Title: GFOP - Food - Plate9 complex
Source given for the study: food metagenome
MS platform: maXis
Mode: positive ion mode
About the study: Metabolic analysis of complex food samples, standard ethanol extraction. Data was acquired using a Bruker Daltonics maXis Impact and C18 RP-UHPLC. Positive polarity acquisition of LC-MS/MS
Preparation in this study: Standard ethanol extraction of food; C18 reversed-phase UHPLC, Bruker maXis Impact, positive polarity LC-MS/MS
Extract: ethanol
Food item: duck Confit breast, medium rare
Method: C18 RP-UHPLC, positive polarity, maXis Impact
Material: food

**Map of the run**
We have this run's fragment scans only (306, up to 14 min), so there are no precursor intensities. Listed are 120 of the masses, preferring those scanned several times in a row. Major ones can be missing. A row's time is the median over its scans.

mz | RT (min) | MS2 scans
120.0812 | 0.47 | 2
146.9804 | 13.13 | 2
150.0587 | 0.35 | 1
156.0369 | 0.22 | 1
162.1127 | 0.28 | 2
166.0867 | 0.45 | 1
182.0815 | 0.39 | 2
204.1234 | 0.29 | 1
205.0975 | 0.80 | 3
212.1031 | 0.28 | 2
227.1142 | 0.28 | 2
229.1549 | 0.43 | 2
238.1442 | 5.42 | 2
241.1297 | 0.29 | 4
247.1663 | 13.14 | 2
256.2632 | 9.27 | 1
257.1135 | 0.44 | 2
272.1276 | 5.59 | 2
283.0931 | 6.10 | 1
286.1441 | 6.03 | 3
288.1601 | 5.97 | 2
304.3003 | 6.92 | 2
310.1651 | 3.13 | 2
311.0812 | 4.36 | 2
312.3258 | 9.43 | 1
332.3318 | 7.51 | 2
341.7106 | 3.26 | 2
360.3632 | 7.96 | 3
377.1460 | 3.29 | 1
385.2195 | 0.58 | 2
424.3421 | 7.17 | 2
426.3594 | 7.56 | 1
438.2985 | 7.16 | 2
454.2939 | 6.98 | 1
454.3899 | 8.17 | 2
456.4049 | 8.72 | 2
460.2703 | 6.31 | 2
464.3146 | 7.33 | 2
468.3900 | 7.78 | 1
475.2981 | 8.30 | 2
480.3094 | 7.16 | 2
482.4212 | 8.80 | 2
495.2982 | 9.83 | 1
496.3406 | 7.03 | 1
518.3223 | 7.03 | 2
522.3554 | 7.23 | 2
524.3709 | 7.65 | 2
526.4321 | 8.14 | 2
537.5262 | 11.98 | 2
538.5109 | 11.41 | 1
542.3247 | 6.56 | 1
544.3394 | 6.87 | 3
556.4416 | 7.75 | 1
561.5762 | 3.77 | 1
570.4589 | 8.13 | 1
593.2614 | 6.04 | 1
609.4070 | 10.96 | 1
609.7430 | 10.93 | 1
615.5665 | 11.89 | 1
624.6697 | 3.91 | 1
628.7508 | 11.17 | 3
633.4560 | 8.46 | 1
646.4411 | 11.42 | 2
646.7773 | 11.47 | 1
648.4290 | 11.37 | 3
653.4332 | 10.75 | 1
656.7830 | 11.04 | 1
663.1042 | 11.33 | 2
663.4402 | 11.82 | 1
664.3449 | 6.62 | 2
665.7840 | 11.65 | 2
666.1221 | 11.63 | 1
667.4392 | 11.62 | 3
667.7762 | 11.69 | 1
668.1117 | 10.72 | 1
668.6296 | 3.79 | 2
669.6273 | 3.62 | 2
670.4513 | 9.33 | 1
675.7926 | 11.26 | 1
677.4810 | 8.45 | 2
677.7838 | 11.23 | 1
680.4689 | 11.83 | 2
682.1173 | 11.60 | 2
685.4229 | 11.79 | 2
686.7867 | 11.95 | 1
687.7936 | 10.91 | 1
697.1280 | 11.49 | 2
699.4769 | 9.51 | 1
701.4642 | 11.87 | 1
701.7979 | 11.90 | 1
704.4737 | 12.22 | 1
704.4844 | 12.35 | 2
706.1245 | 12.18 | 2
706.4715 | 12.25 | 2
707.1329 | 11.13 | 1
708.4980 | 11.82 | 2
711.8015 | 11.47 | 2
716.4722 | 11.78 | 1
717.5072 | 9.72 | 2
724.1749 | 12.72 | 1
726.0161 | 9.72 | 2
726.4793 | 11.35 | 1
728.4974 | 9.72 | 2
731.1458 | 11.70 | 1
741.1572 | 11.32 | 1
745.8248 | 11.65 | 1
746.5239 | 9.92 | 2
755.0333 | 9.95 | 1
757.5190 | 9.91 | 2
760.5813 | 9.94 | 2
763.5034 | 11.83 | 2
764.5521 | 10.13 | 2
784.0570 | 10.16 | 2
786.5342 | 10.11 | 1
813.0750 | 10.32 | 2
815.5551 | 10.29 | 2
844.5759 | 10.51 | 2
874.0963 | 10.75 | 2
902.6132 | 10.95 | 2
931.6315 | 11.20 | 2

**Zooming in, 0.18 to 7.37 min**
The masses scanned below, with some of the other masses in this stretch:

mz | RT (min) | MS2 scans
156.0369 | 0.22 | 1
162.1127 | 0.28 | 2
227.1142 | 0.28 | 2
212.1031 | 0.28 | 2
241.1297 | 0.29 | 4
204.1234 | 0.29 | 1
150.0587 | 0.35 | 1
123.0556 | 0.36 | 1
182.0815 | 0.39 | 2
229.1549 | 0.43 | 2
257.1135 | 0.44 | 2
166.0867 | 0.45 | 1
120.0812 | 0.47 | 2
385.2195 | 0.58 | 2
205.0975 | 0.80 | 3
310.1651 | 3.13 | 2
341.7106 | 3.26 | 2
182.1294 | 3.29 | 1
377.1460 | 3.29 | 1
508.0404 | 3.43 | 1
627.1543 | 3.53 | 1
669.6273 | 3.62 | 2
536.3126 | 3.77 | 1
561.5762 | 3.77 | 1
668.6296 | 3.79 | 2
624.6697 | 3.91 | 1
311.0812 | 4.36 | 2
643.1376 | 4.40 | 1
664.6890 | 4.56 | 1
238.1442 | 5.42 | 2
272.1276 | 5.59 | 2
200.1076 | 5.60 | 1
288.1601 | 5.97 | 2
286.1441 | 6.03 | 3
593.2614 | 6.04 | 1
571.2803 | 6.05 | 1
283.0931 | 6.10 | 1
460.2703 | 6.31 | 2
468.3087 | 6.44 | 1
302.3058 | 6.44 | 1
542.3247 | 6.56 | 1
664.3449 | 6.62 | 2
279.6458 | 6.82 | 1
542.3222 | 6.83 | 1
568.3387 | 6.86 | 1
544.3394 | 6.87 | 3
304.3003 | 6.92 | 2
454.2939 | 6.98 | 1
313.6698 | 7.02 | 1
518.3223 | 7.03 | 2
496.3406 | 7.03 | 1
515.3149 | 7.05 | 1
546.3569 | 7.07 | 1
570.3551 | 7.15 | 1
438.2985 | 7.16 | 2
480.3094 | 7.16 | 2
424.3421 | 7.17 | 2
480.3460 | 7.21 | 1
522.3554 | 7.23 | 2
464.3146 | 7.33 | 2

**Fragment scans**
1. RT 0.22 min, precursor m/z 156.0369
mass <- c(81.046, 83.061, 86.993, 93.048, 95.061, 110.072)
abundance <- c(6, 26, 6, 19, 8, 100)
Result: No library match. Formula: undetermined. Low-mass fragments fit 95.061 C5H7N2+, 83.061 C4H7N2+.

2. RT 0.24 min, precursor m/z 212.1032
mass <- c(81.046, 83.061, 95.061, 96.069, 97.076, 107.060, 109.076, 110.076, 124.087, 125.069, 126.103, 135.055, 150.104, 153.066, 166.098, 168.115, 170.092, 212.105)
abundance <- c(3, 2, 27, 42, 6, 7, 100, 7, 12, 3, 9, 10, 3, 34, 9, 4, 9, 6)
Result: Likely N-Acetyl-3-methylhistidine, CC(=O)NC(Cc1cncn1C)C(=O)O (C9H13N3O3, [M+H]+). Confidence 0.78. Likely class: Carboxylic acids and derivatives.
Candidates for C9H13N3O3 [M+H]+, with the chance of each: N-Acetyl-3-methylhistidine, CC(=O)NC(Cc1cncn1C)C(=O)O (0.78); N-Acetyl-1-methyl-histidine, CC(=O)NC(Cc1cn(C)cn1)C(=O)O (0.03); other (0.19)
Peak formulas, by exact mass: 95.061 = C5H7N2+ (*Cc1cncn1C); 97.076 = C5H9N2+ (*Cc1cncn1C); 107.060 = C6H7N2+; 109.076 = C6H9N2+; 124.087 = C6H10N3+; 126.103 = C6H12N3+; 135.055 = C7H7N2O+; 153.066 = C7H9N2O2+ (*C(Cc1cncn1C)C(=O)O); 166.098 = C8H12N3O+; 168.115 = C8H14N3O+; 170.092 = C7H12N3O2+; 212.105 = precursor

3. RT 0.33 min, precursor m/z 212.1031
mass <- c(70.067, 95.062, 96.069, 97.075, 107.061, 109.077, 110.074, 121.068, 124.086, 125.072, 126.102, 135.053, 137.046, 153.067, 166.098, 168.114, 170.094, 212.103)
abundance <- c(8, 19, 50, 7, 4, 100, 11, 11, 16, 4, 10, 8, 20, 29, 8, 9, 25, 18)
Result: Likely N-Acetyl-3-methylhistidine, CC(=O)NC(Cc1cncn1C)C(=O)O (C9H13N3O3, [M+H]+). Confidence 0.79. Likely class: Carboxylic acids and derivatives.
Candidates for C9H13N3O3 [M+H]+, with the chance of each: N-Acetyl-3-methylhistidine, CC(=O)NC(Cc1cncn1C)C(=O)O (0.79); other (0.21)
Peak formulas, by exact mass: 107.061 = C6H7N2+; 109.077 = C6H9N2+; 153.067 = C7H9N2O2+ (*C(Cc1cncn1C)C(=O)O); 166.098 = C8H12N3O+; 168.114 = C8H14N3O+; 170.094 = C7H12N3O2+; 212.103 = precursor

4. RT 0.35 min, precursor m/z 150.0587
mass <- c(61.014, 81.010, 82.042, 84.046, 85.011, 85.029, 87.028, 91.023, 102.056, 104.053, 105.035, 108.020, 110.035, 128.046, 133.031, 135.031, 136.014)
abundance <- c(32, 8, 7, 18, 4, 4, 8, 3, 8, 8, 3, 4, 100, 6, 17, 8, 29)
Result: Ion formula probably C5H12NO2S+. Some main peaks are unassigned, so the spectrum may be mixed.

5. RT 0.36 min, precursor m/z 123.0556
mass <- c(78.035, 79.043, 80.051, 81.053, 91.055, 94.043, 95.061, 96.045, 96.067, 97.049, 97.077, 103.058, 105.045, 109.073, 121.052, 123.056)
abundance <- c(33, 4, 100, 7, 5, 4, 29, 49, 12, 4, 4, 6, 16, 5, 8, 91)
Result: Likely Nicotinamide, NC(=O)c1cccnc1 (C6H6N2O, [M+H]+). Confidence 0.87. Likely class: Pyridines and derivatives.
Candidates for C6H6N2O [M+H]+, with the chance of each: Nicotinamide, NC(=O)c1cccnc1 (0.87); other (0.13)
Peak formulas, by exact mass: 78.035 = C5H4N+; 80.051 = C5H6N+; 95.061 = C5H7N2+; 96.045 = C5H6NO+; 105.045 = C6H5N2+

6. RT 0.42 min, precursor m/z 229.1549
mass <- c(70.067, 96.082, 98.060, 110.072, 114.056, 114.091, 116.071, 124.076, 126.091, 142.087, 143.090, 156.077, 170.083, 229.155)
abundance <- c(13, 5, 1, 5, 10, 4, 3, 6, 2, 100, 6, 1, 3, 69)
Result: Tentatively Tmap, CC(C(=O)N1CCCC1C(=O)[O-])[N+](C)(C)C (C11H21N2O3, [M]+). Confidence 0.69.
Candidates, with the chance of each: Tmap, CC(C(=O)N1CCCC1C(=O)[O-])[N+](C)(C)C as [M]+ (0.69); C[N+](C)(C)CCC(=O)N1CCCC1C(=O)O as [M]+ (in silico) (0.03); other (0.28)
Peak formulas, by exact mass: 96.082 = C6H10N+; 114.056 = C5H8NO2+; 124.076 = C7H10NO+; 142.087 = C7H12NO2+; 229.155 = precursor

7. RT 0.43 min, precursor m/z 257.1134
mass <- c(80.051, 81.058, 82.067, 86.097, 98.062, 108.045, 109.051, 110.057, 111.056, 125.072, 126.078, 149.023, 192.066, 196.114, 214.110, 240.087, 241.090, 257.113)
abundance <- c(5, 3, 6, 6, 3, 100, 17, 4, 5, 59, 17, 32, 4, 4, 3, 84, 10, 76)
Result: Tentatively 1-(beta-Ribofuranosyl)-1,4-dihydronicotinamide, NC(=O)C1=CN(C2OC(CO)C(O)C2O)C=CC1 (C11H16N2O5, [M+H]+). Confidence 0.56.
Candidates for C11H16N2O5 [M+H]+, with the chance of each: 1-(beta-Ribofuranosyl)-1,4-dihydronicotinamide, NC(=O)C1=CN(C2OC(CO)C(O)C2O)C=CC1 (0.56); NC(=O)C1=CN(C2(O)COC(CO)C2O)C=CC1 (0.03); other (0.41)
Peak formulas, by exact mass: 86.097 = C5H12N+; 108.045 = C6H6NO+; 125.072 = C6H9N2O+; 149.023 = C8H5O3+; 240.087 = C11H14NO5+; 257.113 = precursor

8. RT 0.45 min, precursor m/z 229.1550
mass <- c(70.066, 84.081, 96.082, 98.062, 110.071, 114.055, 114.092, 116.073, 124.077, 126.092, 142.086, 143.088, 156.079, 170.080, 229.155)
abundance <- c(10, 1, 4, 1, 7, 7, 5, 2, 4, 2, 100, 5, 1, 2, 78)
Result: Ion formula C11H21N2O3+; adduct and structure open. This scan alone may not settle the call.

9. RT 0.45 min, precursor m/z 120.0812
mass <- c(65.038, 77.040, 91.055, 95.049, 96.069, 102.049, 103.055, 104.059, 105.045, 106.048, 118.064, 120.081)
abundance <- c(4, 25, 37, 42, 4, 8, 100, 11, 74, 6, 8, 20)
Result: Ion formula C8H10N+; adduct and structure open. May be an in-source fragment.

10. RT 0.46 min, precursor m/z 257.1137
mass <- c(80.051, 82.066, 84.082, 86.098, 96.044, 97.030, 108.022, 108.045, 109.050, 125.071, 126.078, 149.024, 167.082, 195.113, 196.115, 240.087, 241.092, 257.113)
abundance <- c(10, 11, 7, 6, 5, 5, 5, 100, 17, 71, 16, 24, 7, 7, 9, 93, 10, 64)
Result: Tentatively 1-(beta-Ribofuranosyl)-1,4-dihydronicotinamide, NC(=O)C1=CN(C2OC(CO)C(O)C2O)C=CC1 (C11H16N2O5, [M+H]+). Confidence 0.56.
Candidates for C11H16N2O5 [M+H]+, with the chance of each: 1-(beta-Ribofuranosyl)-1,4-dihydronicotinamide, NC(=O)C1=CN(C2OC(CO)C(O)C2O)C=CC1 (0.56); NC(=O)C1=CN(C2(O)COC(CO)C2O)C=CC1 (0.03); other (0.41)
Peak formulas, by exact mass: 80.051 = C5H6N+; 82.066 = C5H8N+; 84.082 = C5H10N+; 86.098 = C5H12N+; 96.044 = C5H6NO+; 108.045 = C6H6NO+; 125.071 = C6H9N2O+; 149.024 = C8H5O3+; 167.082 = C8H11N2O2+; 195.113 = C10H15N2O2+; 240.087 = C11H14NO5+; 257.113 = precursor

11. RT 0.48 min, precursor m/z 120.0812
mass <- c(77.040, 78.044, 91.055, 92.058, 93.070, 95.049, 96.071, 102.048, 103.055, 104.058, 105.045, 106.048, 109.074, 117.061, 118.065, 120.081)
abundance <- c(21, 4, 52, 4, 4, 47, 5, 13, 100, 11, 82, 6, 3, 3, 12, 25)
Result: Ion formula C8H10N+; adduct and structure open. May be an in-source fragment.

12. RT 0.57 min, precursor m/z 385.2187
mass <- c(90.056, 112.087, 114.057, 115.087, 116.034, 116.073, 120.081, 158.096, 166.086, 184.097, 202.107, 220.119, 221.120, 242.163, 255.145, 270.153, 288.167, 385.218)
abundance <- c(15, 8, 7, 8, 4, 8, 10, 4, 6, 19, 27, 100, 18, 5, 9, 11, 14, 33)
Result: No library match. Formula: undetermined. Low-mass fragments fit 120.081 C8H10N+, 115.087 C5H11N2O+, 112.087 C5H10N3+.

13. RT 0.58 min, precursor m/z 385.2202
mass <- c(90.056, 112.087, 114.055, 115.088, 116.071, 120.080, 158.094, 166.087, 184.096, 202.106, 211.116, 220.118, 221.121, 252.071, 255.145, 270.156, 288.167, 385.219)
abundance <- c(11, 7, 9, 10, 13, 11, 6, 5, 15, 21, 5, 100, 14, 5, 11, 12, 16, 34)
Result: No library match. Formula: undetermined. Low-mass fragments fit 116.071 C5H10NO2+, 114.055 C5H8NO2+, 112.087 C5H10N3+, 90.056 C3H8NO2+.

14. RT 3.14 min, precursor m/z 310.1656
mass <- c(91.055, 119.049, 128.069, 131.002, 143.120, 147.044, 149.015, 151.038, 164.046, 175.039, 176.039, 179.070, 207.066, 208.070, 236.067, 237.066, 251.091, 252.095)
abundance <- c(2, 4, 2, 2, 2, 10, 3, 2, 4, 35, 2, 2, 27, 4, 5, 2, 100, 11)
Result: Ion formula probably C16H24NO5+. The call may need more than this one scan.

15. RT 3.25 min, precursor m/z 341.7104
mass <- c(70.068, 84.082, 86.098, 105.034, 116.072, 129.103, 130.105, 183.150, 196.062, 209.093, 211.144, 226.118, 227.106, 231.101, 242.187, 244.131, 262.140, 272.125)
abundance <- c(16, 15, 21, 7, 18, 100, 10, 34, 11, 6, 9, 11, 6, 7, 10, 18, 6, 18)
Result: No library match. Formula: undetermined. Low-mass fragments fit 129.103 C6H13N2O+, 116.072 C5H10NO2+.

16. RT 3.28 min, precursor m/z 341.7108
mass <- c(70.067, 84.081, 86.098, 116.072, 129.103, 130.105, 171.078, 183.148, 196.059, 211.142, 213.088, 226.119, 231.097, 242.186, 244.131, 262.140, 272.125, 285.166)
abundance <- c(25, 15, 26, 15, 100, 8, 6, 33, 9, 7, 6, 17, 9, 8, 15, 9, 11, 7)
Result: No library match. Formula: undetermined. Low-mass fragments fit 129.103 C6H13N2O+, 116.072 C5H10NO2+, 84.081 C5H10N+. Commonly read as 84.081 (lysine or pipecolate immonium), though other structures fit.

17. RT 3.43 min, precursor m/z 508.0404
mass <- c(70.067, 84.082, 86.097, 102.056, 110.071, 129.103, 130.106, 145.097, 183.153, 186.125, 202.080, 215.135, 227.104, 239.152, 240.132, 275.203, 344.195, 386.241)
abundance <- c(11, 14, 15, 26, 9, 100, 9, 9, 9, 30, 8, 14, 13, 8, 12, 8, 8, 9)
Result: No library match. Formula: undetermined. Low-mass fragments fit 145.097 C6H13N2O2+, 129.103 C6H13N2O+, 110.071 C5H8N3+, 102.056 C4H8NO2+, 86.097 C5H12N+, 84.082 C5H10N+.

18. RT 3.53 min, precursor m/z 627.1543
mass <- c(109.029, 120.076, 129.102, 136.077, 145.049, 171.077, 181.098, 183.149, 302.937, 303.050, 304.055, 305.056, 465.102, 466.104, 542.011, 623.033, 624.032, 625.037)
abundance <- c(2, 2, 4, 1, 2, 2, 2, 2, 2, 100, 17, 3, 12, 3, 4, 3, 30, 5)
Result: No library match. Formula: undetermined. Mass differences fit C6H10O5 to 465.102, C12H20O10 to 303.050.

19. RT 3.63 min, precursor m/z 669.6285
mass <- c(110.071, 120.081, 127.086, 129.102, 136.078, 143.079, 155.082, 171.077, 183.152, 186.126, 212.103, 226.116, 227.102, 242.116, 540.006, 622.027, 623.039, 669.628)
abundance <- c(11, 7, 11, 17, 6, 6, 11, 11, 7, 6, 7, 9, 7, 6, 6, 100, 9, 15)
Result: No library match. Formula: undetermined. Low-mass fragments fit 171.077 C7H11N2O3+, 120.081 C8H10N+, 110.071 C5H8N3+.

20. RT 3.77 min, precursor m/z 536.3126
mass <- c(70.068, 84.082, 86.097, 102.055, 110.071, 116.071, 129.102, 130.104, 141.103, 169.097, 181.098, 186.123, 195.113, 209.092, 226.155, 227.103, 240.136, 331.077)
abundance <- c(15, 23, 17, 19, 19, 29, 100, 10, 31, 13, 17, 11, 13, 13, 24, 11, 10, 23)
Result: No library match. Formula: undetermined. Low-mass fragments fit 141.103 C7H13N2O+, 116.071 C5H10NO2+, 102.055 C4H8NO2+, 86.097 C5H12N+. Commonly read as 86.097 (leucine or isoleucine immonium), though other structures fit.

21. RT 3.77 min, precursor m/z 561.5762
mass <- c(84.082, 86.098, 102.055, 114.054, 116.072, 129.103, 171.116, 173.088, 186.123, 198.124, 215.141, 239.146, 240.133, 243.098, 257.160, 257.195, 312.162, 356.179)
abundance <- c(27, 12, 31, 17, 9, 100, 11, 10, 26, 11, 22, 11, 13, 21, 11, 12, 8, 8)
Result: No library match. Formula: undetermined. Low-mass fragments fit 129.103 C6H13N2O+, 116.072 C5H10NO2+, 102.055 C4H8NO2+, 84.082 C5H10N+. Commonly read as 84.082 (lysine or pipecolate immonium), though other structures fit.

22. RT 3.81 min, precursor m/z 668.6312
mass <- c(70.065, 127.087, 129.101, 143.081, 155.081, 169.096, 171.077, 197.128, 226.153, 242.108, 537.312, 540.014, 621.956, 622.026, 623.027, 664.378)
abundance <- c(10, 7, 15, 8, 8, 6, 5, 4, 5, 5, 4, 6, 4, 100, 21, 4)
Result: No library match. Formula: undetermined. Low-mass fragments fit 171.077 C7H11N2O3+, 127.087 C6H11N2O+, 70.065 C4H8N+.

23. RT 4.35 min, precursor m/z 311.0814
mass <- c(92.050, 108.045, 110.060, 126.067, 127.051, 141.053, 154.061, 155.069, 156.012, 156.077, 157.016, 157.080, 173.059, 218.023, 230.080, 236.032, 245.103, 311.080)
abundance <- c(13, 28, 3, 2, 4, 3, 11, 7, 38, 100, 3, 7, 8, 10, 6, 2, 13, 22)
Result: Likely Sulfadimethoxine, COc1cc(NS(=O)(=O)c2ccc(N)cc2)nc(OC)n1 (C12H14N4O4S, [M+H]+). Confidence 0.79. Likely class: Benzene and substituted derivatives.
Candidates for C12H14N4O4S [M+H]+, with the chance of each: Sulfadimethoxine, COc1cc(NS(=O)(=O)c2ccc(N)cc2)nc(OC)n1 (0.79); sulphamoprine, COc1cc(OC)nc(NS(=O)(=O)c2ccc(N)cc2)n1 (0.09); Sulfadoxine, COc1ncnc(NS(=O)(=O)c2ccc(N)cc2)c1OC (0.05); other (0.07)
Peak formulas, by exact mass: 92.050 = C6H6N+ (*c1ccc(N)cc1); 108.045 = C6H6NO+; 154.061 = C6H8N3O2+ (*Nc1cc(OC)nc(OC)n1); 156.012 = C6H6NO2S+ (*S(=O)(=O)c1ccc(N)cc1); 156.077 = C6H10N3O2+ (*Nc1cc(OC)nc(OC)n1); 218.023 = C6H8N3O4S+ (*S(=O)(=O)Nc1cc(OC)nc(OC)n1); 311.080 = precursor

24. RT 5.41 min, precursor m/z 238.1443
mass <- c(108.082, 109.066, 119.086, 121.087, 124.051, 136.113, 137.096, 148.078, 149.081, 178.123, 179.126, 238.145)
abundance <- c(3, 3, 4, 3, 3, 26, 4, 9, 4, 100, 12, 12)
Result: C13H20NO3+; most likely C13H19NO3 as [M+H]+. No structure assigned. Confidence 0.85.
Peak formulas, by exact mass: 119.086 = C9H11+; 136.113 = C9H14N+; 137.096 = C9H13O+; 178.123 = C11H16NO+; 238.145 = precursor

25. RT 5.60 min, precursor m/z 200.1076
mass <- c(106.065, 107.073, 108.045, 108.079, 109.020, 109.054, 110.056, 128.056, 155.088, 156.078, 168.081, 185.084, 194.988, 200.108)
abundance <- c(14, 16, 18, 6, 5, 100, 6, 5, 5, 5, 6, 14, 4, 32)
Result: Ion formula C13H14NO+; adduct and structure open. This scan alone may not settle the call. Some main peaks are unassigned, so the spectrum may be mixed.

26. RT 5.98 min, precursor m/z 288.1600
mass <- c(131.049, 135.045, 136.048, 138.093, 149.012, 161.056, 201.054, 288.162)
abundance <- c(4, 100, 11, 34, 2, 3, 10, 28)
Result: C17H22NO3+; most likely C17H21NO3 as [M+H]+. No structure assigned. Confidence 0.93. Likely class: Benzodioxoles. This scan alone may not settle the call.
Peak formulas, by exact mass: 131.049 = C9H7O+; 135.045 = C8H7O2+; 138.093 = C8H12NO+; 288.162 = precursor

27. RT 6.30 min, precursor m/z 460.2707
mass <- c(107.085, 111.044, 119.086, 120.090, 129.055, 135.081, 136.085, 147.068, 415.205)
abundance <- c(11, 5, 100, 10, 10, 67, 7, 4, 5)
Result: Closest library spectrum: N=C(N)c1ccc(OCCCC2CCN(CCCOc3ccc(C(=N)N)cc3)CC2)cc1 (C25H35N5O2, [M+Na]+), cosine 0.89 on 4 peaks; too weak to name it. Formula: undetermined. Low-mass fragments fit 129.055 C6H9O3+, 119.086 C9H11+.

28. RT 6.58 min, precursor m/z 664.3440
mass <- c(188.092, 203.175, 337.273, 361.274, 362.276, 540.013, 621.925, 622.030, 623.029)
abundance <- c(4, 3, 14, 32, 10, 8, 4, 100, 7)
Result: Ion formula probably C31H55NO12P+. This scan alone may not settle the call. Some main peaks are unassigned, so the spectrum may be mixed.

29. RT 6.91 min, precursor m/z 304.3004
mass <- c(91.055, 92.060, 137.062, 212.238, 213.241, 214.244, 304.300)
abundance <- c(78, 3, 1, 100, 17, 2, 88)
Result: [M]+ of C21H38N; probably Benzododecinium, CCCCCCCCCCCC[N+](C)(C)Cc1ccccc1 or a near isomer. This scan alone may not settle the call. Confidence 0.90.
Peak formulas, by exact mass: 91.055 = C7H7+; 212.238 = C14H30N+; 304.300 = precursor

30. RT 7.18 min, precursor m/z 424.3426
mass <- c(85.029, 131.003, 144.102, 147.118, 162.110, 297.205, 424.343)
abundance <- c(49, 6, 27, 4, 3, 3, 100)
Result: Ion formula C25H46NO4+; adduct and structure open. Confidence 1.00. Likely class: Fatty Acyls.
Peak formulas, by exact mass: 85.029 = C4H5O2+; 144.102 = C7H14NO2+; 147.118 = C11H15+; 424.343 = precursor

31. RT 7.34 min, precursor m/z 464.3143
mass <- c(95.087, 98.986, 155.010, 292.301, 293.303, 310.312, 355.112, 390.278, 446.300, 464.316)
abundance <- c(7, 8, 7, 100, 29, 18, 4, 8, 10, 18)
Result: C23H47NO6P+; most likely C23H46NO6P as [M+H]+. No structure assigned. Confidence 0.92. Likely class: Glycerophospholipids. This scan alone may not settle the call.
Candidates for C23H46NO6P [M+H]+, with the chance of each: CCCCCC=CCC=CCCCCCCCCNCCOP(=O)(O)OCC(O)CO (in silico) (0.12); other (0.88)
Peak formulas, by exact mass: 292.301 = C20H38N+; 310.312 = C20H40NO+; 390.278 = C20H41NO4P+; 464.316 = precursor

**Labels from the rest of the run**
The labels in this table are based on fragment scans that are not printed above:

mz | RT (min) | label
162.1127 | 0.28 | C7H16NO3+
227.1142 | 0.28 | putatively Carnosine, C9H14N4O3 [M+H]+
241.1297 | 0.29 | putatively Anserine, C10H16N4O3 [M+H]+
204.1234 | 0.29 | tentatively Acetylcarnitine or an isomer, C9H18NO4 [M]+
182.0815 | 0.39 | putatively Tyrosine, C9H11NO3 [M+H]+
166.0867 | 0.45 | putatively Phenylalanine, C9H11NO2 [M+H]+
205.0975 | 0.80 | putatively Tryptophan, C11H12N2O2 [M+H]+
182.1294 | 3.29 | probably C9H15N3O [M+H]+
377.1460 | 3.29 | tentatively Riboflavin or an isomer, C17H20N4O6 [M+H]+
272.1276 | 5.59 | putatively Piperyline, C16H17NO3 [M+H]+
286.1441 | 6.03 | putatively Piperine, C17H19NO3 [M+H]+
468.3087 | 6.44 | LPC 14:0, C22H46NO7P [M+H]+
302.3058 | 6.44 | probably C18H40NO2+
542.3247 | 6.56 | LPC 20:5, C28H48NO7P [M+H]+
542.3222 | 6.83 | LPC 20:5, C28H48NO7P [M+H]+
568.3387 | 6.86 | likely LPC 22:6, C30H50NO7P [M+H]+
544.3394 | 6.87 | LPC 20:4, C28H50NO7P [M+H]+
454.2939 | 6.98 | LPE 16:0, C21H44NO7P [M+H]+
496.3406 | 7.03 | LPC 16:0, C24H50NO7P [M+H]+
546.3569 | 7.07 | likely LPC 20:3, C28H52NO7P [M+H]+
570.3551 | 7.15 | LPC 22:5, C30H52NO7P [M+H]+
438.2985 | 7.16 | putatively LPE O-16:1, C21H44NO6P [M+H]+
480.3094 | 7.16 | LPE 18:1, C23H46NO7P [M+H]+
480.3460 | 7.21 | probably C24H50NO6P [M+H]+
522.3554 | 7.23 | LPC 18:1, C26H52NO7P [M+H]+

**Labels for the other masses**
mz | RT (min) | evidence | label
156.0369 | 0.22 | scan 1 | unassigned
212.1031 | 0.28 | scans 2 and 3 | likely N-Acetyl-3-methylhistidine, C9H13N3O3 [M+H]+
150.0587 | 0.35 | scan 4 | tentatively C5H12NO2S+ (the spectrum may be mixed)
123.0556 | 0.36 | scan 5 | likely Nicotinamide, C6H6N2O [M+H]+
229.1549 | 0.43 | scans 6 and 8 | tentatively Tmap, C11H21N2O3 [M]+
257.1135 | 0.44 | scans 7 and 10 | tentatively 1-(beta-Ribofuranosyl)-1,4-dihydronicotinamide, C11H16N2O5 [M+H]+
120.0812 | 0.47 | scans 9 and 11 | probably C8H10N+
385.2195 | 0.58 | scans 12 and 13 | unassigned
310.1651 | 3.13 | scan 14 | tentatively C16H24NO5+
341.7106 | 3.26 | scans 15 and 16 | unassigned
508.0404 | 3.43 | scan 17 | unassigned
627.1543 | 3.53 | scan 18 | unassigned
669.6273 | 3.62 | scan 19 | unassigned
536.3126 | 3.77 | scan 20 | unassigned
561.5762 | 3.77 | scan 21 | unassigned
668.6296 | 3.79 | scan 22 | unassigned
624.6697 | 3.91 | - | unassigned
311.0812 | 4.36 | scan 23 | likely Sulfadimethoxine, C12H14N4O4S [M+H]+, often an added standard
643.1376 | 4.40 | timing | probably [2M+Na]+ of the molecule that gives 311.0812 (likely Sulfadimethoxine), often an added standard
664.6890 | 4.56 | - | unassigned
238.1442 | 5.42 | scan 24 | probably C13H19NO3 [M+H]+
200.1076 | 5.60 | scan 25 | probably C13H14NO+ (the spectrum may be mixed)
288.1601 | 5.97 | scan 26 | probably C17H21NO3 [M+H]+
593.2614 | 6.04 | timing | probably [2M+Na]+ of the molecule that gives 286.1441 (putatively Piperine)
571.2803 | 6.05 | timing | probably [2M+H]+ of the molecule that gives 286.1441 (putatively Piperine)
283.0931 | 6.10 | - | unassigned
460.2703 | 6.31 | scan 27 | unassigned
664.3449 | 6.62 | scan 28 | tentatively C31H55NO12P+ (the spectrum may be mixed)
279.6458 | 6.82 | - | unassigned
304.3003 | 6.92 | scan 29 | likely Benzododecinium or an isomer, C21H38N [M]+, usually a lab contaminant
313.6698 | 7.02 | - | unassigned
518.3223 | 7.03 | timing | probably [M+Na]+ of the molecule that gives 496.3406 (LPC 16:0)
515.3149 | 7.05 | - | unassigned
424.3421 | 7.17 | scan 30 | C25H46NO4+
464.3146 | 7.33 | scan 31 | probably C23H46NO6P [M+H]+

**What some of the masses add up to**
- At 4.36 min, 2 masses probably come from one molecule, likely Sulfadimethoxine (C12H14N4O4S), often an added standard: 311.0812 [M+H]+ and 643.1376 [2M+Na]+.
- At 6.03 min, 3 masses probably come from one molecule, putatively Piperine (C17H19NO3): 286.1441 [M+H]+, 571.2803 [2M+H]+ and 593.2614 [2M+Na]+.
- At 7.03 min, 2 masses probably come from one molecule, LPC 16:0 (C24H50NO7P): 496.3406 [M+H]+ and 518.3223 [M+Na]+.